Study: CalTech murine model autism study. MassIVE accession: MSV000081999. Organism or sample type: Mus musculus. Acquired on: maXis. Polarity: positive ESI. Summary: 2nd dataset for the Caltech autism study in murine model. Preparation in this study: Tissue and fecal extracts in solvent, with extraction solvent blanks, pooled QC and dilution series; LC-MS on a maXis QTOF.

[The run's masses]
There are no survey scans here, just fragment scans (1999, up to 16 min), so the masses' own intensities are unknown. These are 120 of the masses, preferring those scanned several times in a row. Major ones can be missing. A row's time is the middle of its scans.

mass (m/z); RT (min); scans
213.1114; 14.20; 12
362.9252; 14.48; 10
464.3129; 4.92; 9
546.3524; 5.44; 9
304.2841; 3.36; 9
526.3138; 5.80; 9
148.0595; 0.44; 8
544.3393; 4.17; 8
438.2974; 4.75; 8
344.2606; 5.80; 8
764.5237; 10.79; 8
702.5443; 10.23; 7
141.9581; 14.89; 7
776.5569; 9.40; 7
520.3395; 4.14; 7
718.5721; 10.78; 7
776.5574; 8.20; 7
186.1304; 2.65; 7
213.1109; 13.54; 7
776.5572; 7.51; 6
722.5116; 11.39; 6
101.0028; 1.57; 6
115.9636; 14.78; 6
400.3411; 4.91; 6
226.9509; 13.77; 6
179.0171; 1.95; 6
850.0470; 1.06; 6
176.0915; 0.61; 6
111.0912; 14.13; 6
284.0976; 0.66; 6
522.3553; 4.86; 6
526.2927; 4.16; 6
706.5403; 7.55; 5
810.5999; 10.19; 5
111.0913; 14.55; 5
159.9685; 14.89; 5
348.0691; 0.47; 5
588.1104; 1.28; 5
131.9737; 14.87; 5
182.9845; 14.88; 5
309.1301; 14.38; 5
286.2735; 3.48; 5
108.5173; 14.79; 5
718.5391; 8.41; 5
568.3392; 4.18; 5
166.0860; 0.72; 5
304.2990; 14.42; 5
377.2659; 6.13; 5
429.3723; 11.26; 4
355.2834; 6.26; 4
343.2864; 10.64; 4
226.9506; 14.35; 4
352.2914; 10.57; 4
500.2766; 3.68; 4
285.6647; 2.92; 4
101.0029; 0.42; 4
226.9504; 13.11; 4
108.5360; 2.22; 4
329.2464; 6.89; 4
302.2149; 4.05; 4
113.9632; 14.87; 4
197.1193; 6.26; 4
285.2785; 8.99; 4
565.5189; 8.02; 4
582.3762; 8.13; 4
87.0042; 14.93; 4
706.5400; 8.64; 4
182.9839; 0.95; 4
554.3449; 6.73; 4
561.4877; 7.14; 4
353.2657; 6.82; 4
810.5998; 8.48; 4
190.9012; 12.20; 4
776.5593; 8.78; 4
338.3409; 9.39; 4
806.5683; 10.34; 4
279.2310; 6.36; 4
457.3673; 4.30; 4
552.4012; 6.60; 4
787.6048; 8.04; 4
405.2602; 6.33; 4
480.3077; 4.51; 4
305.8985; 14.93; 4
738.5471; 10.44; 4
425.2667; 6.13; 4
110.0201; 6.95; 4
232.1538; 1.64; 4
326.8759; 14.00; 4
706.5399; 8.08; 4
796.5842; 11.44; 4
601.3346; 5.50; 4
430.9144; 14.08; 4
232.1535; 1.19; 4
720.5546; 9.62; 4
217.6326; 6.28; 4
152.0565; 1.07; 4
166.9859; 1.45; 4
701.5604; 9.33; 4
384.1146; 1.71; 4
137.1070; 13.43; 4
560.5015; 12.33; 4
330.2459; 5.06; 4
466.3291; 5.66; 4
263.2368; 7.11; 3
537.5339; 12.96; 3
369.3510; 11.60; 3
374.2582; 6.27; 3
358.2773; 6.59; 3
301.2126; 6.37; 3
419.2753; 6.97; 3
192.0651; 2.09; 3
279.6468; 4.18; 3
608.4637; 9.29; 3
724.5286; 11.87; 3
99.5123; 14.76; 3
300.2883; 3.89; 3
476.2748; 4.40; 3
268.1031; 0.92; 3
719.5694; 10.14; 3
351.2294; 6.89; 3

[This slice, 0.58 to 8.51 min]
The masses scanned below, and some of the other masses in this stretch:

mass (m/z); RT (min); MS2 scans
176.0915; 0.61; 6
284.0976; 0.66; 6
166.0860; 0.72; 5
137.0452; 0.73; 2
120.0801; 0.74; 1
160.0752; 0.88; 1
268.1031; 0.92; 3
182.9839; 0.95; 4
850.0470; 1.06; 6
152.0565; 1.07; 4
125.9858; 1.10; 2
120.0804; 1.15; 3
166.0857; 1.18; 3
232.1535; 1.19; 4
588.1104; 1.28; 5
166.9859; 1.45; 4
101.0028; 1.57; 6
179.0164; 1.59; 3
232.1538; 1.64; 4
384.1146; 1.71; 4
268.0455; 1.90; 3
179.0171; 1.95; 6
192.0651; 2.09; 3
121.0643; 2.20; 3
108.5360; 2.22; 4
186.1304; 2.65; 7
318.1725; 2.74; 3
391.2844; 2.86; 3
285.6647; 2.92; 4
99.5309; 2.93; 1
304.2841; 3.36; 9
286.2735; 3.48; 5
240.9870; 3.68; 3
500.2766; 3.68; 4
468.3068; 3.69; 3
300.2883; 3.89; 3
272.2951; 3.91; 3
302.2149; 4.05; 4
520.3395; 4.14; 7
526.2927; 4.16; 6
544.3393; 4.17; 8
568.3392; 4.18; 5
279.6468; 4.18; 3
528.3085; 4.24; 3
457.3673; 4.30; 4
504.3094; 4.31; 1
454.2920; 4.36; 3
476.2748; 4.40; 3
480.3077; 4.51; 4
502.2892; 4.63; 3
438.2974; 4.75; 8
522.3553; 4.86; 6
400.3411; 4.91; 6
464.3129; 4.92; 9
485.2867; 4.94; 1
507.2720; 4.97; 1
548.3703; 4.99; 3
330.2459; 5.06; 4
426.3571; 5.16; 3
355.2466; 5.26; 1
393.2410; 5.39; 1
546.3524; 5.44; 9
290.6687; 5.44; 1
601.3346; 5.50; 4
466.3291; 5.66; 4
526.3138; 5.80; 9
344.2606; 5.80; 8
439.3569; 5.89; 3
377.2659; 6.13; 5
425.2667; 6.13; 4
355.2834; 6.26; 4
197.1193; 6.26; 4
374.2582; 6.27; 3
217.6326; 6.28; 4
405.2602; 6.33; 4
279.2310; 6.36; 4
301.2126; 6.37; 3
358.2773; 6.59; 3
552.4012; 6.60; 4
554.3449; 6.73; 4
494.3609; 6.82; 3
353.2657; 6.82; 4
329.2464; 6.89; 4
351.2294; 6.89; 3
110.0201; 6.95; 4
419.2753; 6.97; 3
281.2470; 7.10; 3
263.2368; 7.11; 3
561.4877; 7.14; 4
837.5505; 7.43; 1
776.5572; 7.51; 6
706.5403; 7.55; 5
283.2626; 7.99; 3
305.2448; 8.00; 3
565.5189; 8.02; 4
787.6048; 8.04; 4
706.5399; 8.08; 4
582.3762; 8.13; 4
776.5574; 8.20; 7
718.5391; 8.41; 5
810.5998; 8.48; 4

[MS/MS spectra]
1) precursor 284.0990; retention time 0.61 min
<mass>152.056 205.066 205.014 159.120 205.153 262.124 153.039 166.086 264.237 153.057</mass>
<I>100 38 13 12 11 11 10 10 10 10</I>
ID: Likely formula C10H13N5O5 ([M+H]+, ion C10H14N5O5+). A better scan would help confirm this. Confidence 0.78.
Assigned peaks: 153.039 C5H5N4O2+ (C5H9NO3 lost); 152.056 C5H6N5O+ (C5H8O4 lost)

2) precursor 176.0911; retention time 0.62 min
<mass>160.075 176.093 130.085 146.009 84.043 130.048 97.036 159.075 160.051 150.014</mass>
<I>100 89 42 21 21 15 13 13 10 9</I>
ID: Composition C7H14NO4+; not identified further. A better scan would help confirm this.

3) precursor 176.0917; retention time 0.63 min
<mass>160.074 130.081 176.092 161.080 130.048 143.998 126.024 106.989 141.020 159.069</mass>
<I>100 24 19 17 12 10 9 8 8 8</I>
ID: Composition C7H14NO4+; not identified further. A better scan would help confirm this.

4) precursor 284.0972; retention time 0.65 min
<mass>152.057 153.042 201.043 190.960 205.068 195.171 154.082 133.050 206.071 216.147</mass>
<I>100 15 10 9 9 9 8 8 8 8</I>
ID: Likely formula C10H13N5O5 ([M+H]+, ion C10H14N5O5+). A better scan would help confirm this. Confidence 0.93.
Possible structures for C10H13N5O5 [M+H]+ (probability): Guanosine, Nc1nc2c(ncn2C2OC(CO)C(O)C2O)c(=O)[nH]1 0.14; O=c1[nH]c(NC2OCC(O)C(O)C2O)nc2nc[nH]c12 0.06; Crotonoside, Nc1nc(O)nc2c1ncn2C1OC(CO)C(O)C1O 0.05; none of these 0.75

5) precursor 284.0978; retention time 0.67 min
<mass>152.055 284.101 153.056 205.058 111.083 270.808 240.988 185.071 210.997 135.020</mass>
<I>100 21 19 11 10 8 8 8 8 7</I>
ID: Likely formula C10H13N5O5 ([M+H]+, ion C10H14N5O5+). A better scan would help confirm this. Confidence 0.89.
Possible structures for C10H13N5O5 [M+H]+ (probability): Guanosine, Nc1nc2c(ncn2C2OC(CO)C(O)C2O)c(=O)[nH]1 0.09; Nc1[nH]c(=O)nc2c1ncn2C1(O)C(O)COC1CO 0.03; none of these 0.88

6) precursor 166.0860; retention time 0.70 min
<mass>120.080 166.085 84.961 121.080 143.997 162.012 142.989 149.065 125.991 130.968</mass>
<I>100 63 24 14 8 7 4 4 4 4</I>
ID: Likely formula C9H11NO2 ([M+H]+, ion C9H12NO2+). A better scan would help confirm this. Confidence 0.87.
Possible structures (probability): Cinnamic acid, O=C(O)C=Cc1ccccc1 as [M+NH4]+ 0.17; Phenylalanine, NC(Cc1ccccc1)C(=O)O as [M+H]+ 0.10; none of these 0.73
Assigned peaks: 166.085 C9H12NO2+ precursor; 120.080 C8H10N+ (CH2O2 lost)

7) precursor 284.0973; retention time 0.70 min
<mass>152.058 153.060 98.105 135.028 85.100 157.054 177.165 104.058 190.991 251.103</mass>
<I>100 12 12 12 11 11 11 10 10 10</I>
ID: Best ion formula, uncertain: C10H14N5O5+. Confidence 0.67.

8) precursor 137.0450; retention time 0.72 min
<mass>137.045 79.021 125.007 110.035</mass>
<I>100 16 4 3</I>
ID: Best ion formula, uncertain: C5H5N4O+.

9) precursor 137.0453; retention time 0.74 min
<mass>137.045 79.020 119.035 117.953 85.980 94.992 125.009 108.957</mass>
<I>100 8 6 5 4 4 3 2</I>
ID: Best ion formula, uncertain: C5H5N4O+.

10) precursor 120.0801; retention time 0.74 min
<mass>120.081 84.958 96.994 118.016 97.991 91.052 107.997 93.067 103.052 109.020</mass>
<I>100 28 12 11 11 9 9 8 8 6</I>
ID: Composition C8H10N+; not identified further. A better scan would help confirm this.

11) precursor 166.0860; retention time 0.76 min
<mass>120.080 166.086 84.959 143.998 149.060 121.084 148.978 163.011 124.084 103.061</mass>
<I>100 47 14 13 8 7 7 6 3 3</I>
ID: Likely formula C9H11NO2 ([M+H]+, ion C9H12NO2+). A better scan would help confirm this. Confidence 0.87.
Possible structures (probability): Cinnamic acid, O=C(O)C=Cc1ccccc1 as [M+NH4]+ 0.17; Phenylalanine, NC(Cc1ccccc1)C(=O)O as [M+H]+ 0.10; none of these 0.73
Assigned peaks: 166.086 C9H12NO2+ precursor; 149.060 C9H9O2+ (NH3 lost); 120.080 C8H10N+ (CH2O2 lost)

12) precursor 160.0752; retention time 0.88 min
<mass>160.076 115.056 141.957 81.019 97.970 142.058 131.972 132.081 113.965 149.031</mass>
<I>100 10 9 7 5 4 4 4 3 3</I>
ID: Composition C10H10NO+; not identified further. A better scan would help confirm this.

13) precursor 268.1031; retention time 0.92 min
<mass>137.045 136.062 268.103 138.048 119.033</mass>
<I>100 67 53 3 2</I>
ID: [M+H]+ of C10H13N5O4, probably Adenosine, Nc1ncnc2c1ncn2C1OC(CO)C(O)C1O. Confidence 0.80. Likely class: Purine nucleosides.
Possible structures for C10H13N5O4 [M+H]+ (probability): Adenosine, Nc1ncnc2c1ncn2C1OC(CO)C(O)C1O 0.80; none of these 0.20
Assigned peaks: 268.103 C10H14N5O4+ precursor; 137.045 C5H5N4O+ (C5H9NO3 lost); 136.062 C5H6N5+ protonated adenine

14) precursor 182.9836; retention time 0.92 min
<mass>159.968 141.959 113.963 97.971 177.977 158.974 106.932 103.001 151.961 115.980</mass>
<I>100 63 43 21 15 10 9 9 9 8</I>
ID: Likely inorganic or metal-containing ion. Confidence 0.80.

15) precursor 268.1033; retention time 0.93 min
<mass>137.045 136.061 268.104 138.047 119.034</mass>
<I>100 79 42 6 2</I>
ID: [M+H]+ of C10H13N5O4, probably Adenosine, Nc1ncnc2c1ncn2C1OC(CO)C(O)C1O. Confidence 0.80. Likely class: Purine nucleosides.
Possible structures for C10H13N5O4 [M+H]+ (probability): Adenosine, Nc1ncnc2c1ncn2C1OC(CO)C(O)C1O 0.80; none of these 0.20
Assigned peaks: 268.104 C10H14N5O4+ precursor; 137.045 C5H5N4O+ (C5H9NO3 lost); 136.061 C5H6N5+ protonated adenine

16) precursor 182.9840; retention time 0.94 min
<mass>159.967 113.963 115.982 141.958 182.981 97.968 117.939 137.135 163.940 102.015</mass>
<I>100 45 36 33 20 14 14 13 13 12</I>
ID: Likely inorganic or metal-containing ion. Confidence 0.80.

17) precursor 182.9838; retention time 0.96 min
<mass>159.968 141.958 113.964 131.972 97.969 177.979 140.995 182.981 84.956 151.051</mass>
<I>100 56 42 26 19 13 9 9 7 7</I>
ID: Likely inorganic or metal-containing ion. Confidence 0.80.

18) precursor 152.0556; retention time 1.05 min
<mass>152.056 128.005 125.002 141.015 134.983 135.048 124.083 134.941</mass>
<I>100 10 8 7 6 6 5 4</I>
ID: Best ion formula, uncertain: C5H6N5O+. A better scan would help confirm this.

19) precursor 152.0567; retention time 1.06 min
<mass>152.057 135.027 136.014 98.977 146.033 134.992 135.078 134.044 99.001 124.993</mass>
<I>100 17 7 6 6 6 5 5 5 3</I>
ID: Composition C5H6N5O+; not identified further. A better scan would help confirm this.

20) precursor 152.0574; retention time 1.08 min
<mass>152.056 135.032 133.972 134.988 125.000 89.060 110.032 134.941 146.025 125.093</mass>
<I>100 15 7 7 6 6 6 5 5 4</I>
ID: Composition C5H6N5O+; not identified further. A better scan would help confirm this.

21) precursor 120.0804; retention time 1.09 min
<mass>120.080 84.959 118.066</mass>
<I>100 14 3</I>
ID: Composition C8H10N+; not identified further. A better scan would help confirm this.

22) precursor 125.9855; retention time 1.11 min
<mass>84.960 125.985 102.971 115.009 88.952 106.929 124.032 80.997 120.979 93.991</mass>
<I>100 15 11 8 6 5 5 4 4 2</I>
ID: Probably not a sample metabolite as such: calcium adduct ion, CaC3H4NO2+. Confidence 0.65.

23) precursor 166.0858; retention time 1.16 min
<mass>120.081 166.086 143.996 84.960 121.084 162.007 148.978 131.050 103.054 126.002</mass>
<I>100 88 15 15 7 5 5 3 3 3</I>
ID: [M+H]+ of C9H11NO2: Phenylalanine, NC(Cc1ccccc1)C(=O)O. Confidence 0.92. Likely class: Carboxylic acids and derivatives. A better scan would help confirm this.
Possible structures for C9H11NO2 [M+H]+ (probability): Phenylalanine, NC(Cc1ccccc1)C(=O)O 0.92; none of these 0.08
Assigned peaks: 166.086 C9H12NO2+ precursor; 120.081 C8H10N+ phenylalanine immonium

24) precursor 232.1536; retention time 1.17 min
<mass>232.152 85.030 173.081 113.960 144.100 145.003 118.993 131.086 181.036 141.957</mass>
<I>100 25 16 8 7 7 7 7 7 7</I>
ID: Best ion formula, uncertain: C11H22NO4+.

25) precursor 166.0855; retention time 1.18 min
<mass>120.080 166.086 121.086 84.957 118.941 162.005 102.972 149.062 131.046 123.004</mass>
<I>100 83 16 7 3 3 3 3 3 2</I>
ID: [M+H]+ of C9H11NO2, probably Phenylalanine, NC(Cc1ccccc1)C(=O)O. Confidence 0.81. Likely class: Carboxylic acids and derivatives. A better scan would help confirm this.
Possible structures for C9H11NO2 [M+H]+ (probability): Phenylalanine, NC(Cc1ccccc1)C(=O)O 0.81; none of these 0.19
Assigned peaks: 166.086 C9H12NO2+ precursor; 120.080 C8H10N+ phenylalanine immonium

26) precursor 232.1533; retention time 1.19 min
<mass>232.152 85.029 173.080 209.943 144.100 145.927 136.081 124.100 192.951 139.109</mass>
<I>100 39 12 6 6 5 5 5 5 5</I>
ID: Composition C11H22NO4+; not identified further.

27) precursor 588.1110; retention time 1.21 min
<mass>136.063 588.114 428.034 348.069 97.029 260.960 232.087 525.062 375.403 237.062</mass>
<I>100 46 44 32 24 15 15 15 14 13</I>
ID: Likely formula C17H27N5O14P2 ([M+H]+, ion C17H28N5O14P2+). Confidence 0.79. Likely class: Purine nucleotides.
Possible structures for C17H27N5O14P2 [M+H]+ (probability): Nc1ncnc2c1ncn2C1OC(COP(=O)(O)OP(=O)(O)OC2CC(CO)C(O)C(O)C2O)C(O)C1O 0.14; CCOC1OC(COP(=O)(O)OP(=O)(O)OCC2OC(n3cnc4c(N)ncnc43)C(O)C2O)C(O)C1O 0.08; CCC1OC(OP(=O)(O)OP(=O)(O)OCC2OC(n3cnc4c(N)ncnc43)C(O)C2O)C(O)C(O)C1O (in silico) 0.05; CC1OC(COP(=O)(O)OP(=O)(O)OCC2OC(n3cnc4c(N)ncnc43)C(O)C2O)C(O)C(O)C1O (in silico) 0.04; none of these 0.69
Assigned peaks: 588.114 C17H28N5O14P2+ precursor; 97.029 C5H5O2+

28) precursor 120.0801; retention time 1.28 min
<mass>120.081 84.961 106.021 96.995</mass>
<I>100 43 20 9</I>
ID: Best ion formula, uncertain: C8H10N+.

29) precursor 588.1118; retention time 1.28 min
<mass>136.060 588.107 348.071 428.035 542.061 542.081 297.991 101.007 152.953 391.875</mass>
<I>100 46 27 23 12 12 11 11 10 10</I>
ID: Likely formula C17H27N5O14P2 ([M+H]+, ion C17H28N5O14P2+). Confidence 0.80. Likely class: Purine nucleotides.
Possible structures for C17H27N5O14P2 [M+H]+ (probability): CCOC1OC(COP(=O)(O)OP(=O)(O)OCC2OC(n3cnc4c(N)ncnc43)C(O)C2O)C(O)C1O 0.21; Nc1ncnc2c1ncn2C1OC(COP(=O)(O)CP(=O)(O)OC2OC(CO)C(O)C(O)C2O)C(O)C1O 0.20; Nc1ncnc2c1ncn2C1OC(COP(=O)(O)OP(=O)(O)OC2CC(CO)C(O)C(O)C2O)C(O)C1O 0.17; none of these 0.42

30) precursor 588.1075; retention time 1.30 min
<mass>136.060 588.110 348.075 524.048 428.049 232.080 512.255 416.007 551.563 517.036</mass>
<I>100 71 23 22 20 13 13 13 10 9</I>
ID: Best ion formula, uncertain: C17H28N5O14P2+. Confidence 0.64. Likely class: Purine nucleotides.
Possible structures for C17H27N5O14P2 [M+H]+ (probability): Nc1ncnc2c1ncn2C1OC(COP(=O)(O)CP(=O)(O)OC2OC(CO)C(O)C(O)C2O)C(O)C1O 0.31; CCOC1OC(COP(=O)(O)OP(=O)(O)OCC2OC(n3cnc4c(N)ncnc43)C(O)C2O)C(O)C1O 0.18; Nc1ncnc2c1ncn2C1OC(COP(=O)(O)OP(=O)(O)OC2CC(CO)C(O)C(O)C2O)C(O)C1O 0.10; none of these 0.41
Assigned peaks: 588.110 C17H28N5O14P2+ precursor; 524.048 C16H20N3O13P2+; 517.036 C13H19N4O14P2+ (C4H9N lost)

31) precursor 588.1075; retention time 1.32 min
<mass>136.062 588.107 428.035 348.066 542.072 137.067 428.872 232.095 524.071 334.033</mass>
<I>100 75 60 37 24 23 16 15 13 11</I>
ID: Best ion formula, uncertain: C17H28N5O14P2+. Confidence 0.61. Likely class: Purine nucleotides.
Possible structures for C17H27N5O14P2 [M+H]+ (probability): Nc1ncnc2c1ncn2C1OC(COP(=O)(O)CP(=O)(O)OC2OC(CO)C(O)C(O)C2O)C(O)C1O 0.31; Nc1ncnc2c1ncn2C1OC(COP(=O)(O)OP(=O)(O)OC2CC(CO)C(O)C(O)C2O)C(O)C1O 0.14; CCOC1OC(COP(=O)(O)OP(=O)(O)OCC2OC(n3cnc4c(N)ncnc43)C(O)C2O)C(O)C1O 0.13; none of these 0.42

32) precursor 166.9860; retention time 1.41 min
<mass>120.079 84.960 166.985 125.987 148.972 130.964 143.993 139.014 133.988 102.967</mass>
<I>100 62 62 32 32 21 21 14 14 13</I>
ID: Likely inorganic or metal-containing ion. Confidence 0.80.

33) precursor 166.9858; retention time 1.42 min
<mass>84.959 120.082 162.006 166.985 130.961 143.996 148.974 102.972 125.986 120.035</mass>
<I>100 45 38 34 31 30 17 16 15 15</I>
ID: Likely inorganic or metal-containing ion. A better scan would help confirm this. Confidence 0.77.

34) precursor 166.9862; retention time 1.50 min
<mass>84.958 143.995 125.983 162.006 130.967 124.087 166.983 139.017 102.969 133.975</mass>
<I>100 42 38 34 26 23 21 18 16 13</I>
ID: Likely inorganic or metal-containing ion. A better scan would help confirm this. Confidence 0.77.

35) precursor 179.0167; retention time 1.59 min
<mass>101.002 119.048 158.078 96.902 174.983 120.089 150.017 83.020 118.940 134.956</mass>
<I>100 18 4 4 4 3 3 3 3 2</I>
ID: Best ion formula, uncertain: C4H12NaO2S2+. A better scan would help confirm this. Confidence 0.80.
Assigned peaks: 101.002 C2H6NaOS+ (C2H6OS lost)

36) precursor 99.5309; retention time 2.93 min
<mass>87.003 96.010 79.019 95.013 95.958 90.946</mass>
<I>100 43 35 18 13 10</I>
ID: No formula scored well. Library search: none.

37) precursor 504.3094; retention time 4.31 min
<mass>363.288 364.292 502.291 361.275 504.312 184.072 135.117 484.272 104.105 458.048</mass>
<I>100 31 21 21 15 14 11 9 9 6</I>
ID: Best ion formula, uncertain: C25H47NO7P+. Confidence 0.86. Likely class: Glycerophospholipids.
Assigned peaks: 504.312 C25H47NO7P+ precursor; 363.288 C23H39O3+ (C2H8NO4P lost); 361.275 C23H37O3+; 184.072 C5H15NO4P+; 135.117 C10H15+

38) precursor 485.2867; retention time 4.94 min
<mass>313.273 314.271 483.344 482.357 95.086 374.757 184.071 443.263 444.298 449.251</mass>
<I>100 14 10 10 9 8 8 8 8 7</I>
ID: Probably LPG 16:0, C22H45O9P, as [M+H]+. Confidence 0.75.
Assigned peaks: 313.273 C19H37O3+ (C3H9O6P lost); 95.086 C7H11+

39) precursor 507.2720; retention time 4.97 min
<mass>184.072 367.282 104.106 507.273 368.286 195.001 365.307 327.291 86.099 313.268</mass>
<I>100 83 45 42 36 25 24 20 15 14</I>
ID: Appears at about the same time as scan 38, and the two masses fit one molecule, C22H45O9P, as [M+H]+ there and [M+Na]+ here. From this scan alone: By mass alone: 104.106 C5H14NO+. Possible markers: 104.106 (choline). No formula scored well. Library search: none.

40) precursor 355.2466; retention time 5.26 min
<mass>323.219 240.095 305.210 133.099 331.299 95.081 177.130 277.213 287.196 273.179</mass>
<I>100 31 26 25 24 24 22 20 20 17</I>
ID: Best ion formula, uncertain: C20H35O5+. Some main peaks are unassigned, so the spectrum may be mixed.

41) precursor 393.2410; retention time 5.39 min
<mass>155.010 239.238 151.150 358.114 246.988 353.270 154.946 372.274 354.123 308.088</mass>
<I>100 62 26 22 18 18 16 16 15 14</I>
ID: Best ion formula, uncertain: C19H38O6P+. Some main peaks are unassigned, so the spectrum may be mixed.

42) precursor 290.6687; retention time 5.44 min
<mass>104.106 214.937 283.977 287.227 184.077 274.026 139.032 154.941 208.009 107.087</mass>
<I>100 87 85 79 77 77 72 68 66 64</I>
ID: No formula scored well. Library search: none.

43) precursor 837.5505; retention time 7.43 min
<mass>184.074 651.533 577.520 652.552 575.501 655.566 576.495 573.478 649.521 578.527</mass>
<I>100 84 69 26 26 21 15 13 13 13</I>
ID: Tentatively the lipid PS 40:6 (C46H78NO10P, [M+H]+). What was isolated is the M+1 isotope of that ion. Confidence 0.55.

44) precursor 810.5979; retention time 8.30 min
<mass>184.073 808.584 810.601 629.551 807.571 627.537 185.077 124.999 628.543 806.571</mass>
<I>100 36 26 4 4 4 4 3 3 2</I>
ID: PC 38:4, C46H84NO8P, [M+H]+; phosphatidylcholine by its class-specific fragments. Sum composition; the individual chains are not resolved.
Assigned peaks: 810.601 C46H85NO8P+ precursor; 629.551 C41H73O4+ (C5H12NO4P lost); 184.073 C5H15NO4P+

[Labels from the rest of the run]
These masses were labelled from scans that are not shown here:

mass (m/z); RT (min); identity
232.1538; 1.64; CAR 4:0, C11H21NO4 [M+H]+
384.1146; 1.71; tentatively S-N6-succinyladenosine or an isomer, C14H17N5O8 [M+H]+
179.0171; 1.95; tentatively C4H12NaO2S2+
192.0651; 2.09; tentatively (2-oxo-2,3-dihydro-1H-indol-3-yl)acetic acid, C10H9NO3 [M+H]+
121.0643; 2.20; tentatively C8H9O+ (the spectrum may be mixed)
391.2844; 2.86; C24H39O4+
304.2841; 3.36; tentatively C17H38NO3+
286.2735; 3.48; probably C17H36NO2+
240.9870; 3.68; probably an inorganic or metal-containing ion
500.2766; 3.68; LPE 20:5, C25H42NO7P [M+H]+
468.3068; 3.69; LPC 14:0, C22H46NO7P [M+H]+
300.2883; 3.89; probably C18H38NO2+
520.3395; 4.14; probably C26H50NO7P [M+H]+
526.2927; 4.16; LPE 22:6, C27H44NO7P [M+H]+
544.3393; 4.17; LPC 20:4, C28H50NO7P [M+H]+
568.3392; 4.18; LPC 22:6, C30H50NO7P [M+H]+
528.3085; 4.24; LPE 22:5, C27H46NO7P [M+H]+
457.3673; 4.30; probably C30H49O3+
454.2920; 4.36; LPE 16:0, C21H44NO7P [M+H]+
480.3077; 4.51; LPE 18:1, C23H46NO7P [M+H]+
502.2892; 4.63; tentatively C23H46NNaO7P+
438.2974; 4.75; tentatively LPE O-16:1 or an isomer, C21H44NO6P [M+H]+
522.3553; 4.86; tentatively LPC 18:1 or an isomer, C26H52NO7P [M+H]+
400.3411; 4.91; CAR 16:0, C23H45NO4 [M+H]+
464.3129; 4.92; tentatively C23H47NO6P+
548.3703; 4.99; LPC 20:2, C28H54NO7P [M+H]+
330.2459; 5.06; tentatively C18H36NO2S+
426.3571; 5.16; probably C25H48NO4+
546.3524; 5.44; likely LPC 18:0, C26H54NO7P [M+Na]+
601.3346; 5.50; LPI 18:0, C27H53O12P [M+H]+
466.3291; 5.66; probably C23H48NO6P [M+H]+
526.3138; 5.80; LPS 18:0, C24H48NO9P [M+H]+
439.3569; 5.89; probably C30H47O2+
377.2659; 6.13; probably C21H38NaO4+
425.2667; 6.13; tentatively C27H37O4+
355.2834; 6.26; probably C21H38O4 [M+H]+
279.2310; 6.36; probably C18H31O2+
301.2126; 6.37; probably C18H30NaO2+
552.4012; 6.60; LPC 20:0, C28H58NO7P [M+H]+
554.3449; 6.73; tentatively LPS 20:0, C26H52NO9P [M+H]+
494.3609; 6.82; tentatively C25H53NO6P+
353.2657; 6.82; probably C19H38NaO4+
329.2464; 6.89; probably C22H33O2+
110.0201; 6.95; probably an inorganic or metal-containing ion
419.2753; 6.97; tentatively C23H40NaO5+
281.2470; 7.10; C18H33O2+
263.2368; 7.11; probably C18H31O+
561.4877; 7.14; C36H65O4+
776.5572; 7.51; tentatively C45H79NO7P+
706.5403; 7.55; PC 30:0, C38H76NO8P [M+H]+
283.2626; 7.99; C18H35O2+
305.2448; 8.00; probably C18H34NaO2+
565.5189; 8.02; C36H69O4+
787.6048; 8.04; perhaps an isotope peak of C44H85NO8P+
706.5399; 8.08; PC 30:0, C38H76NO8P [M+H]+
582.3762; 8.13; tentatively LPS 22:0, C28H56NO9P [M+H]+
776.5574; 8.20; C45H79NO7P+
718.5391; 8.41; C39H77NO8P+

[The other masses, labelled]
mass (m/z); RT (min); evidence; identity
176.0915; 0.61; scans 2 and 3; probably C7H14NO4+
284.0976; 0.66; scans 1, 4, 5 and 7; probably C10H13N5O5 [M+H]+
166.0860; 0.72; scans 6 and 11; probably C9H11NO2 [M+H]+
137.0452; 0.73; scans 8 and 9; tentatively C5H5N4O+
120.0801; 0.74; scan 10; probably C8H10N+
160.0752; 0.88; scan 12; probably C10H10NO+
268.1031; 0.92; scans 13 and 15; likely Adenosine, C10H13N5O4 [M+H]+
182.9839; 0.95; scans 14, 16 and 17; probably an inorganic or metal-containing ion
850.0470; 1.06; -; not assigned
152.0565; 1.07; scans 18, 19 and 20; tentatively C5H6N5O+
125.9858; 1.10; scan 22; probably a calcium adduct ion
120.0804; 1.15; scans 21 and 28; probably C8H10N+
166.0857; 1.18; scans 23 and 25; likely Phenylalanine, C9H11NO2 [M+H]+
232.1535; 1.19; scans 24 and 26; tentatively C11H22NO4+
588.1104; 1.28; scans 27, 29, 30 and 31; probably C17H27N5O14P2 [M+H]+
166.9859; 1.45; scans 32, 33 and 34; probably an inorganic or metal-containing ion
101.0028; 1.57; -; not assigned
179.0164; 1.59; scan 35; tentatively C4H12NaO2S2+
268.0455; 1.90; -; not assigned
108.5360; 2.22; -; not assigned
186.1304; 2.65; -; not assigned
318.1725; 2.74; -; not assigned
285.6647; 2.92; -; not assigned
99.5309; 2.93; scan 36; not assigned
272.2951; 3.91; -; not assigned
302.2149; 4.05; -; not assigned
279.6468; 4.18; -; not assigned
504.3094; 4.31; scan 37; tentatively C25H47NO7P+
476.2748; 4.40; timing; probably [M+Na]+ of the molecule that gives 454.2920 (LPE 16:0)
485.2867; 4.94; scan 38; likely LPG 16:0, C22H45O9P [M+H]+
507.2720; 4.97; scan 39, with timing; probably [M+Na]+ of the molecule that gives 485.2867 (likely LPG 16:0)
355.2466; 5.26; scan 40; tentatively C20H35O5+ (the spectrum may be mixed)
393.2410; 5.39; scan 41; tentatively C19H38O6P+ (the spectrum may be mixed)
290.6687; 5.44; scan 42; not assigned
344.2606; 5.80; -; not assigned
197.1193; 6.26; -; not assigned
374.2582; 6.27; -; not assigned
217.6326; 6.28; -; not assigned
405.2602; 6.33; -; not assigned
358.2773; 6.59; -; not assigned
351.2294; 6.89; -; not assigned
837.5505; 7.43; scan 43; perhaps an isotope peak of C46H79NO10P+
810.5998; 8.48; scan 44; PC 38:4, C46H84NO8P [M+H]+

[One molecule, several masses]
- At 4.36 min, 2 masses probably come from one molecule, LPE 16:0 (C21H44NO7P): 454.2920 [M+H]+ and 476.2748 [M+Na]+.
- At 4.94 min, 2 masses probably come from one molecule, likely LPG 16:0 (C22H45O9P): 485.2867 [M+H]+ and 507.2720 [M+Na]+.